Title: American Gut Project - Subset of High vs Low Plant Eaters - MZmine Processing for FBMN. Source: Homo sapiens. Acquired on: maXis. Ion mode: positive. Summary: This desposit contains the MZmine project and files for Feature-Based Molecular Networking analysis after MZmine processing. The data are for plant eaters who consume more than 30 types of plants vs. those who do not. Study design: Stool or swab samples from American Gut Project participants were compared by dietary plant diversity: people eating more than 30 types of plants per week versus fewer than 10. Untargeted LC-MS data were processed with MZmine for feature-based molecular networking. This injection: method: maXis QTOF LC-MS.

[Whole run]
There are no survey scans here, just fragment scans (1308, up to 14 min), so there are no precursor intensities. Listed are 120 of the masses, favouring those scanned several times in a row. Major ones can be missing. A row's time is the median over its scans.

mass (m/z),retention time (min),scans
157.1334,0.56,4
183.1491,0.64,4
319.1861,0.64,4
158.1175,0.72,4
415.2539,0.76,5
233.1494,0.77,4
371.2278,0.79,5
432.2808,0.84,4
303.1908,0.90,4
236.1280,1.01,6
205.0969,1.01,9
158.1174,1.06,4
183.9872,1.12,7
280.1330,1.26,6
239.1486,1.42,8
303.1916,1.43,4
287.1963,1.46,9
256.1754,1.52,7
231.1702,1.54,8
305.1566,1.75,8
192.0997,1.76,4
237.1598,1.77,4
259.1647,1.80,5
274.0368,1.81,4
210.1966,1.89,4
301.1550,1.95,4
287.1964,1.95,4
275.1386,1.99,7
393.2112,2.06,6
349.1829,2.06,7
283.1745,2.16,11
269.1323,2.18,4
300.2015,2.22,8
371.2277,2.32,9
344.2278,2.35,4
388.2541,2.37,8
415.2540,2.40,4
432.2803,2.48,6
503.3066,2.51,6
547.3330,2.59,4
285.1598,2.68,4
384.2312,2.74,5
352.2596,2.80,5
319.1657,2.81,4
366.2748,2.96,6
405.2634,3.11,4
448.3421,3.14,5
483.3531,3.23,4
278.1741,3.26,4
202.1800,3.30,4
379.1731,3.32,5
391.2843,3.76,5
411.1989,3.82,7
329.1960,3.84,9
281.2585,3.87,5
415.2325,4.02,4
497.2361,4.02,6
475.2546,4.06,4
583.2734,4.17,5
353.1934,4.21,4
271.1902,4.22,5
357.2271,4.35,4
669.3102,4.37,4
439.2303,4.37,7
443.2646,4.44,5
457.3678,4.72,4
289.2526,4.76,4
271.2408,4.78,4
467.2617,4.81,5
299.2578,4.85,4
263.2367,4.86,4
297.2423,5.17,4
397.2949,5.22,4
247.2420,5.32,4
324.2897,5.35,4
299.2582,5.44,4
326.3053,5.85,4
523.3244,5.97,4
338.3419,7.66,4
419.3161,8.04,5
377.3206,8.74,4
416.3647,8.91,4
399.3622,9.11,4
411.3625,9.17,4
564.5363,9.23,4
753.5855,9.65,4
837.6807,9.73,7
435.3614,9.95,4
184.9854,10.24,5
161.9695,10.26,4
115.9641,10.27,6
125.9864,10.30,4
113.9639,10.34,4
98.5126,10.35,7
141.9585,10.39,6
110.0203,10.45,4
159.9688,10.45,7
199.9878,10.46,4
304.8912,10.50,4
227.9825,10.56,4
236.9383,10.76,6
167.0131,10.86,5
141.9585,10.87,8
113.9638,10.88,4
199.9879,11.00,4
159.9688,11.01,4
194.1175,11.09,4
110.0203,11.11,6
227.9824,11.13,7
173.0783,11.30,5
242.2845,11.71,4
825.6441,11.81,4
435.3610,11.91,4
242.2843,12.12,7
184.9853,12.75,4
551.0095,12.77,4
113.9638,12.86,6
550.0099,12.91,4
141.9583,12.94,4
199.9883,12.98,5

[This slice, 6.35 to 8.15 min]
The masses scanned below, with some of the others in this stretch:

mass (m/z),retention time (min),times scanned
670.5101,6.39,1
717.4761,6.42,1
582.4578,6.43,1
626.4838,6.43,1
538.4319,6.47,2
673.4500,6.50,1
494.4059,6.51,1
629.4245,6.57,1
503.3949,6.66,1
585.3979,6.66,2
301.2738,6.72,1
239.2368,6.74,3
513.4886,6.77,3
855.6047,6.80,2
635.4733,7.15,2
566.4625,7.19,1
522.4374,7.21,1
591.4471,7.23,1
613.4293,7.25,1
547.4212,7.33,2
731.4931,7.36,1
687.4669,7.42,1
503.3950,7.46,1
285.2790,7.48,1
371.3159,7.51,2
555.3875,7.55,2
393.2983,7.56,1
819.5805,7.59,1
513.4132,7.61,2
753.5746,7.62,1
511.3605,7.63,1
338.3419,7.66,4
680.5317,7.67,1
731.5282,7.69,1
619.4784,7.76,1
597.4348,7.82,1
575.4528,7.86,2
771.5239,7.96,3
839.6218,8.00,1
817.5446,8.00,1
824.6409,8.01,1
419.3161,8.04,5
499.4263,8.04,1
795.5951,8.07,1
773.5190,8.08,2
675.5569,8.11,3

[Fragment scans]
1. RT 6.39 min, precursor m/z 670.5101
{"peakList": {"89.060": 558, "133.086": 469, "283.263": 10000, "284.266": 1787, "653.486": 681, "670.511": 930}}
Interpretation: Likely formula C34H68O11 ([M+NH4]+, ion C34H72NO11+). Confidence 0.98. Class: Fatty Acyls.
Assigned peaks: 89.060: C4H9O2+; 133.086: C6H13O3+; 283.263: C18H35O2+; 653.486: C34H69O11+ (NH3 lost); 670.511: C34H72NO11+ precursor
Chance of each structure for C34H68O11 [M+NH4]+: CCCCCCCCCCCCCCCC(=O)OCCOCCOCCOCCOCCOCCOCCOCCOCCO, p=62%; none of these, p=38%

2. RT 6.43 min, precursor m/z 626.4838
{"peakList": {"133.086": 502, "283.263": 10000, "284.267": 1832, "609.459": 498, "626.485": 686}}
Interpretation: Tentatively CCCCCCCCCCCCCCCC(=O)OCCOCCOCCOCCOCCOCCOCCOCCO or a related isomer (C32H64O10, [M+NH4]+). Confidence 0.52. Class: Fatty Acyls.
Assigned peaks: 133.086: C6H13O3+; 283.263: C18H35O2+; 609.459: C32H65O10+ (NH3 lost); 626.485: C32H68NO10+ precursor
Chance of each structure for C32H64O10 [M+NH4]+: CCCCCCCCCCCCCCCC(=O)OCCOCCOCCOCCOCCOCCOCCOCCO, p=40%; none of these, p=60%

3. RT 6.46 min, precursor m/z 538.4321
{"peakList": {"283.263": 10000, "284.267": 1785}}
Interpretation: [M+NH4]+ of C28H56O8; probably CCCCCCCCCCCCCCCC(=O)OCCOCCOCCOCCOCCOCCO or a near isomer. Confidence 0.72.
Assigned peaks: 283.263: C18H35O2+

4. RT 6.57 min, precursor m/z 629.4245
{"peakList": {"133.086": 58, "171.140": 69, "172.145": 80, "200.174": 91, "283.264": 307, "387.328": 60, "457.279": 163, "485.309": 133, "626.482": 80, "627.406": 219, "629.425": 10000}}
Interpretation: Likely formula C32H62O10 ([M+Na]+, ion C32H62NaO10+). Confidence 0.94. Class: Fatty Acyls.
Assigned peaks: 133.086: C6H13O3+; 283.264: C18H35O2+; 457.279: C22H42NaO8+; 485.309: C24H46NaO8+; 629.425: C32H62NaO10+ precursor
Chance of each structure for C32H62O10 [M+Na]+: CCCCCCCCCC(=O)OCCOCCOCCOCCOCCOCCOCCOC(=O)CCCCCCC, p=49%; CCCCCCCCCC(=O)OCCOCCOCCOCCOCCOCCOCCOC(=O)C(CC)CCCC, p=21%; none of these, p=30%

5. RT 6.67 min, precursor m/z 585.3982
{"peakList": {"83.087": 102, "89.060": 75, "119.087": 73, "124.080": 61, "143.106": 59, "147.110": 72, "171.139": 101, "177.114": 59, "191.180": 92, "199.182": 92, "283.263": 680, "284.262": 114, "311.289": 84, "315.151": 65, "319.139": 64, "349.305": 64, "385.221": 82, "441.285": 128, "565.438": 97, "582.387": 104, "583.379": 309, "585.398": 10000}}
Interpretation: Tentatively CCCCCCCCCCCCCCCCCC(=O)OCCOCCOCCOCCOCCOCC(=O)O or a related isomer (C30H58O9, [M+Na]+). A better scan would help confirm this. Confidence 0.65.
Assigned peaks: 89.060: C4H9O2+; 143.106: C8H15O2+; 171.139: C10H19O2+; 191.180: C14H23+; 283.263: C18H35O2+; 319.139: C14H23O8+; 385.221: C18H34NaO7+; 441.285: C22H42NaO7+; 585.398: C30H58NaO9+ precursor

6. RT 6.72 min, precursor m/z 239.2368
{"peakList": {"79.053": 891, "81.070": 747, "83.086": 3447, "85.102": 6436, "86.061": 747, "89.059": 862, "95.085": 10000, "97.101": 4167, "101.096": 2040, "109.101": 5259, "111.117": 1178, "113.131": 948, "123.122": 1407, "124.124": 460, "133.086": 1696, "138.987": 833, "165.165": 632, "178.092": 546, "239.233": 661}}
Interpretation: Best ion formula, uncertain: C16H31O+. May be an in-source fragment. Confidence 0.59.
Assigned peaks: 81.070: C6H9+; 83.086: C6H11+; 85.102: C6H13+; 95.085: C7H11+; 97.101: C7H13+; 101.096: C6H13O+; 109.101: C8H13+; 111.117: C8H15+

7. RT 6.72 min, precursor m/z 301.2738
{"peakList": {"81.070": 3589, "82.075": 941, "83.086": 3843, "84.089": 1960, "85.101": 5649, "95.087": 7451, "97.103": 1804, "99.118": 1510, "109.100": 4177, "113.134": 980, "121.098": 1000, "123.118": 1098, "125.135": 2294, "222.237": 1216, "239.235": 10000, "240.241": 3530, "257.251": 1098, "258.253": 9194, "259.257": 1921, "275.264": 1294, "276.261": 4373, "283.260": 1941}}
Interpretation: The ion is C18H37O3+.

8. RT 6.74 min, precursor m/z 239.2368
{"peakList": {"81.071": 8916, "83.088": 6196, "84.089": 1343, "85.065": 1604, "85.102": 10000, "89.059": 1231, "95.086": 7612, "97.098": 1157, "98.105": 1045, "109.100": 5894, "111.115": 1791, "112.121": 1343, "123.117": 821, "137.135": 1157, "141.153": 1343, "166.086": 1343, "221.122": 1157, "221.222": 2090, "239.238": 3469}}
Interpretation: Best ion formula, uncertain: C16H31O+. Another ion of the same compound would help confirm this.

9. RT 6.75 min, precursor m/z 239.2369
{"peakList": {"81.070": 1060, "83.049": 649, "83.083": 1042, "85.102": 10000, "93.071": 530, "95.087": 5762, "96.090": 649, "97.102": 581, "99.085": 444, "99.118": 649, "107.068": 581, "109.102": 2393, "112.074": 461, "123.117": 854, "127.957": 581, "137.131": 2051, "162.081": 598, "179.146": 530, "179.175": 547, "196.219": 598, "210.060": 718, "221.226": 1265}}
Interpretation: The ion is C16H31O+. May be an in-source fragment. Confidence 0.94.
Assigned peaks: 81.070: C6H9+; 83.049: C5H7O+; 85.102: C6H13+; 97.102: C7H13+; 123.117: C9H15+; 221.226: C16H29+ (H2O lost)

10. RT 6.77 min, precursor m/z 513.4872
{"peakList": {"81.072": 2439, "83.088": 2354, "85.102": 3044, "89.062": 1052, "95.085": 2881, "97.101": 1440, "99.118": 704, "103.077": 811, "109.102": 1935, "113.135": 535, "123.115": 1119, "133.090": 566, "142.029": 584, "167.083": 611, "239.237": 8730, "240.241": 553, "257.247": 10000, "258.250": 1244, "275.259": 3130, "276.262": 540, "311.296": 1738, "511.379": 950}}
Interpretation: The ion is C32H65O4+. Confidence 1.00.
Assigned peaks: 85.102: C6H13+; 95.085: C7H11+; 97.101: C7H13+; 109.102: C8H13+; 239.237: C16H31O+; 257.247: C16H33O2+; 275.259: C16H35O3+; 311.296: C20H39O2+

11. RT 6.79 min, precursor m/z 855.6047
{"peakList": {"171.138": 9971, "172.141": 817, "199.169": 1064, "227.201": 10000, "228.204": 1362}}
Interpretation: The ion is C44H87O15+. Confidence 0.92.
Assigned peaks: 171.138: C10H19O2+; 199.169: C12H23O2+; 227.201: C14H27O2+

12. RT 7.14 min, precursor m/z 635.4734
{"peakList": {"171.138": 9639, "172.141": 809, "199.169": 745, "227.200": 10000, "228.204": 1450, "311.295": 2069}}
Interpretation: Tentatively CCCCCCCCCCCC(=O)OCCOCCOCCOCCOCCOCCOCCOC(=O)CCCCCCC or a related isomer (C34H66O10, [M+H]+). Confidence 0.69.
Assigned peaks: 171.138: C10H19O2+; 199.169: C12H23O2+; 227.200: C14H27O2+; 311.295: C20H39O2+

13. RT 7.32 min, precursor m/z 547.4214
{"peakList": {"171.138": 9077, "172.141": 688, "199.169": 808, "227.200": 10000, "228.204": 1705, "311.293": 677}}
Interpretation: Tentatively CCCCCCCCCCCC(=O)OCCOCCOCCOCCOCCOC(=O)CCCCCCC or a related isomer (C30H58O8, [M+H]+). Confidence 0.70.
Assigned peaks: 171.138: C10H19O2+; 199.169: C12H23O2+; 227.200: C14H27O2+

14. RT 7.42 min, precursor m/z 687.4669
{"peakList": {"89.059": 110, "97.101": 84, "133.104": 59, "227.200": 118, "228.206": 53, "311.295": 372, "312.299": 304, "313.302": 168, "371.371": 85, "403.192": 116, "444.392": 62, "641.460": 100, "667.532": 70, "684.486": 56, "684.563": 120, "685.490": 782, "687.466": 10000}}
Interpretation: Neutral losses: CH2O2 to 641.460. Low-mass fragments fit 97.101 C7H13+, 89.059 C4H9O2+. No formula scored well. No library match.

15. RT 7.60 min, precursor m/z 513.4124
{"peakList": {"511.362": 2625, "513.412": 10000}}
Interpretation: Best ion formula, uncertain: C28H58NaO6+. Another ion of the same compound would help confirm this.

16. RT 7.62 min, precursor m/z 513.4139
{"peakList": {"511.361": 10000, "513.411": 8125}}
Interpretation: Best ion formula, uncertain: C28H58NaO6+. Another ion of the same compound would help confirm this.

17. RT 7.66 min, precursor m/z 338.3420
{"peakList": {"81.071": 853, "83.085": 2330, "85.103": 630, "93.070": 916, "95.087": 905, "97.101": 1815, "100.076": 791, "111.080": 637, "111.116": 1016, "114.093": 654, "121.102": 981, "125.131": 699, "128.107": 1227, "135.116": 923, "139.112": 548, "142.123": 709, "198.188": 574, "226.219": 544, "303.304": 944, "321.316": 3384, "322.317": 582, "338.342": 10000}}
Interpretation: Likely formula C22H43NO ([M+H]+, ion C22H44NO+). Confidence 0.94. Class: Fatty Acyls.
Assigned peaks: 83.085: C6H11+; 93.070: C7H9+; 97.101: C7H13+; 100.076: C5H10NO+; 111.080: C7H11O+; 121.102: C9H13+; 128.107: C7H14NO+; 135.116: C10H15+; 139.112: C9H15O+; 142.123: C8H16NO+; 303.304: C22H39+ (H2O + NH3 lost); 321.316: C22H41O+ (NH3 lost); 338.342: C22H44NO+ precursor

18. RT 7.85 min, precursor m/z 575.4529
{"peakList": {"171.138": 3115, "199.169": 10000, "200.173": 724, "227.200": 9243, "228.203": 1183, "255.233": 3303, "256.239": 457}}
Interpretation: [M+H]+ of C32H62O8; probably CCCCCCCCCCCC(=O)OCCOCCOCCOCCOCCOC(=O)CCCCCCCCC or a near isomer. Confidence 0.71. Class: Glycerolipids.
Assigned peaks: 171.138: C10H19O2+; 199.169: C12H23O2+; 227.200: C14H27O2+; 255.233: C16H31O2+

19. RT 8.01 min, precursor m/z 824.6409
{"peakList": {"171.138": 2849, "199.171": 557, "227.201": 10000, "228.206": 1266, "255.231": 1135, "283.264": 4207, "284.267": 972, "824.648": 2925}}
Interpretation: Likely formula C44H86O12 ([M+NH4]+, ion C44H90NO12+). Confidence 0.78.
Assigned peaks: 171.138: C10H19O2+; 227.201: C14H27O2+; 255.231: C16H31O2+; 283.264: C18H35O2+; 824.648: C44H90NO12+ precursor
Chance of each structure for C44H86O12 [M+NH4]+: CCCCCCCCCCCCCC(=O)OCCOCCOCCOCCOCCOCCOCCOCCOCCOC(=O)CCCCCCCCCCC (in silico), p=19%; none of these, p=81%

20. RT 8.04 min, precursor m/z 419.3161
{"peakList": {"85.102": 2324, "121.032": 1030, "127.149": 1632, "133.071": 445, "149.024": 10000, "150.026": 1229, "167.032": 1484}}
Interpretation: Likely formula C26H42O4 ([M+H]+, ion C26H43O4+).

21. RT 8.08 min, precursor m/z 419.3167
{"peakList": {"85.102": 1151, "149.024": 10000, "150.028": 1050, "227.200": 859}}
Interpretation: Likely formula C26H42O4 ([M+H]+, ion C26H43O4+). A better scan would help confirm this. Confidence 0.86.
Assigned peaks: 149.024: C8H5O3+; 227.200: C14H27O2+
Chance of each structure for C26H42O4 [M+H]+: Diisononyl phthalate, CC(C)CCCCCCOC(=O)c1ccccc1C(=O)OCCCCCCC(C)C, p=23%; bis(4,5-dimethylheptyl) benzene-1,2-dicarboxylate, CCC(C)C(C)CCCOC(=O)c1ccccc1C(=O)OCCCC(C)C(C)CC, p=5%; 2-(15-methylheptadecoxycarbonyl)benzoic acid, CCC(C)CCCCCCCCCCCCCCOC(=O)c1ccccc1C(=O)O, p=5%; Octyl decyl phthalate, CCCCCCCCCCOC(=O)c1ccccc1C(=O)OCCCCCCCC, p=4%; Dinonyl phthalate, CCCCCCCCCOC(=O)c1ccccc1C(=O)OCCCCCCCCC, p=4%; none of these, p=59%

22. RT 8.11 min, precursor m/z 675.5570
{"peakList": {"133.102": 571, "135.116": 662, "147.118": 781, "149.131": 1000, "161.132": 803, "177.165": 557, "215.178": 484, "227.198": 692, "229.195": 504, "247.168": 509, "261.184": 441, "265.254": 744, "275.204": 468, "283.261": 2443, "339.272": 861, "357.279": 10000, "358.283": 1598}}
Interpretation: Low-mass fragments fit 161.132 C12H17+, 135.116 C10H15+, 133.102 C10H13+. No formula scored well. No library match.

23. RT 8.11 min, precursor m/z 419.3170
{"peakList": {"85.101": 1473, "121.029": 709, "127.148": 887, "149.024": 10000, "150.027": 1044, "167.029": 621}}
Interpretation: Tentatively Diisononyl phthalate, CC(C)CCCCCCOC(=O)c1ccccc1C(=O)OCCCCCCC(C)C or a related isomer (C26H42O4, [M+H]+). Confidence 0.67.
Assigned peaks: 85.101: C6H13+; 121.029: C7H5O2+; 127.148: C9H19+; 149.024: C8H5O3+
Chance of each structure for C26H42O4 [M+H]+: Diisononyl phthalate, CC(C)CCCCCCOC(=O)c1ccccc1C(=O)OCCCCCCC(C)C, p=41%; Dinonyl phthalate, CCCCCCCCCOC(=O)c1ccccc1C(=O)OCCCCCCCCC, p=5%; Bis(3,5,5-trimethylhexyl) phthalate, CC(CCOC(=O)c1ccccc1C(=O)OCCC(C)CC(C)(C)C)CC(C)(C)C, p=4%; none of these, p=50%

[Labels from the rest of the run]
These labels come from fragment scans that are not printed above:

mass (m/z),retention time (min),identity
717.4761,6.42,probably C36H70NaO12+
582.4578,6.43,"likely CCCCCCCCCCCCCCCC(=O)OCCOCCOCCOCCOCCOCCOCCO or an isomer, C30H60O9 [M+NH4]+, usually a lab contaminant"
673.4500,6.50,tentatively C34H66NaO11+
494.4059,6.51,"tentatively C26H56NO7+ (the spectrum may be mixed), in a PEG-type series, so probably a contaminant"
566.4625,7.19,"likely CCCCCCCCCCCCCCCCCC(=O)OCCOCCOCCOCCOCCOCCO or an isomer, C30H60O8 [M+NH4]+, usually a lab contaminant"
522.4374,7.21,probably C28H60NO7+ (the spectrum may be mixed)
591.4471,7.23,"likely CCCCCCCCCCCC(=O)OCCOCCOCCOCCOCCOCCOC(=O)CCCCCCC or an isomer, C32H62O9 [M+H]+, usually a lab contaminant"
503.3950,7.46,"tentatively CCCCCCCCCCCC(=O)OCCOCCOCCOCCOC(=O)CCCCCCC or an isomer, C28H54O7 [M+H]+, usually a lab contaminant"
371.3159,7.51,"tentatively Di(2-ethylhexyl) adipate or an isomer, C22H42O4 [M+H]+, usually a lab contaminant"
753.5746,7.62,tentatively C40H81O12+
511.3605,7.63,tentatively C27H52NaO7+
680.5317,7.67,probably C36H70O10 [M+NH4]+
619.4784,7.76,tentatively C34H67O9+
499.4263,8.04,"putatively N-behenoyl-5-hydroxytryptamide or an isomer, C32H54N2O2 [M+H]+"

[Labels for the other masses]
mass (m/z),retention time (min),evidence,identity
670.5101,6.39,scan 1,"probably C34H68O11 [M+NH4]+, in a PEG-type series, so probably a contaminant"
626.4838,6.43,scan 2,"tentatively CCCCCCCCCCCCCCCC(=O)OCCOCCOCCOCCOCCOCCOCCOCCO or an isomer, C32H64O10 [M+NH4]+, usually a lab contaminant"
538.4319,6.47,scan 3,"likely CCCCCCCCCCCCCCCC(=O)OCCOCCOCCOCCOCCOCCO or an isomer, C28H56O8 [M+NH4]+, usually a lab contaminant"
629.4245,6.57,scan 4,probably C32H62O10 [M+Na]+
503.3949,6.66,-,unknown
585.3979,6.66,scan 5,"tentatively CCCCCCCCCCCCCCCCCC(=O)OCCOCCOCCOCCOCCOCC(=O)O or an isomer, C30H58O9 [M+Na]+, usually a lab contaminant"
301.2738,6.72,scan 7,probably C18H37O3+
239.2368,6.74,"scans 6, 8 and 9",tentatively C16H31O+
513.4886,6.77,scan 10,C32H65O4+
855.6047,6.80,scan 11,C44H87O15+
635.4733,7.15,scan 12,"tentatively CCCCCCCCCCCC(=O)OCCOCCOCCOCCOCCOCCOCCOC(=O)CCCCCCC or an isomer, C34H66O10 [M+H]+, usually a lab contaminant"
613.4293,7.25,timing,"probably [M+Na]+ of the molecule that gives 591.4471 (C32H62O9), usually a lab contaminant"
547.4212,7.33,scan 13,"tentatively CCCCCCCCCCCC(=O)OCCOCCOCCOCCOCCOC(=O)CCCCCCC or an isomer, C30H58O8 [M+H]+, usually a lab contaminant"
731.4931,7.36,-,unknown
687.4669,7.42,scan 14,unknown
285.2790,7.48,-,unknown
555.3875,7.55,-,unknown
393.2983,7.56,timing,"probably [M+Na]+ of the molecule that gives 371.3159 (tentatively Di(2-ethylhexyl) adipate or an isomer), usually a lab contaminant"
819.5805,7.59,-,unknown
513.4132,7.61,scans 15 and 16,tentatively C28H58NaO6+
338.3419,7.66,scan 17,probably C22H43NO [M+H]+
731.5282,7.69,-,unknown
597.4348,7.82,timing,"probably [M+Na]+ of the molecule that gives 575.4528 (C32H62O8), usually a lab contaminant"
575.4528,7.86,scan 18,"likely CCCCCCCCCCCC(=O)OCCOCCOCCOCCOCCOC(=O)CCCCCCCCC or an isomer, C32H62O8 [M+H]+, usually a lab contaminant"
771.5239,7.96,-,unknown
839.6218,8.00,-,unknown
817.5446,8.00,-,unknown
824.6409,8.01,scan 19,probably C44H86O12 [M+NH4]+
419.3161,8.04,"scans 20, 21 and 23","tentatively Diisononyl phthalate or an isomer, C26H42O4 [M+H]+, usually a lab contaminant"
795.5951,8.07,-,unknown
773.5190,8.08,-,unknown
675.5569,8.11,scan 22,unknown

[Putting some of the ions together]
- At 7.23 min, 2 masses probably come from one molecule, likely CCCCCCCCCCCC(=O)OCCOCCOCCOCCOCCOCCOC(=O)CCCCCCC or an isomer (C32H62O9), usually a lab contaminant: 591.4471 [M+H]+ and 613.4293 [M+Na]+.
- At 7.51 min, 2 masses probably come from one molecule, tentatively Di(2-ethylhexyl) adipate or an isomer (C22H42O4), usually a lab contaminant: 371.3159 [M+H]+ and 393.2983 [M+Na]+.
- At 7.86 min, 2 masses probably come from one molecule, likely CCCCCCCCCCCC(=O)OCCOCCOCCOCCOCCOC(=O)CCCCCCCCC or an isomer (C32H62O8), usually a lab contaminant: 575.4528 [M+H]+ and 597.4348 [M+Na]+.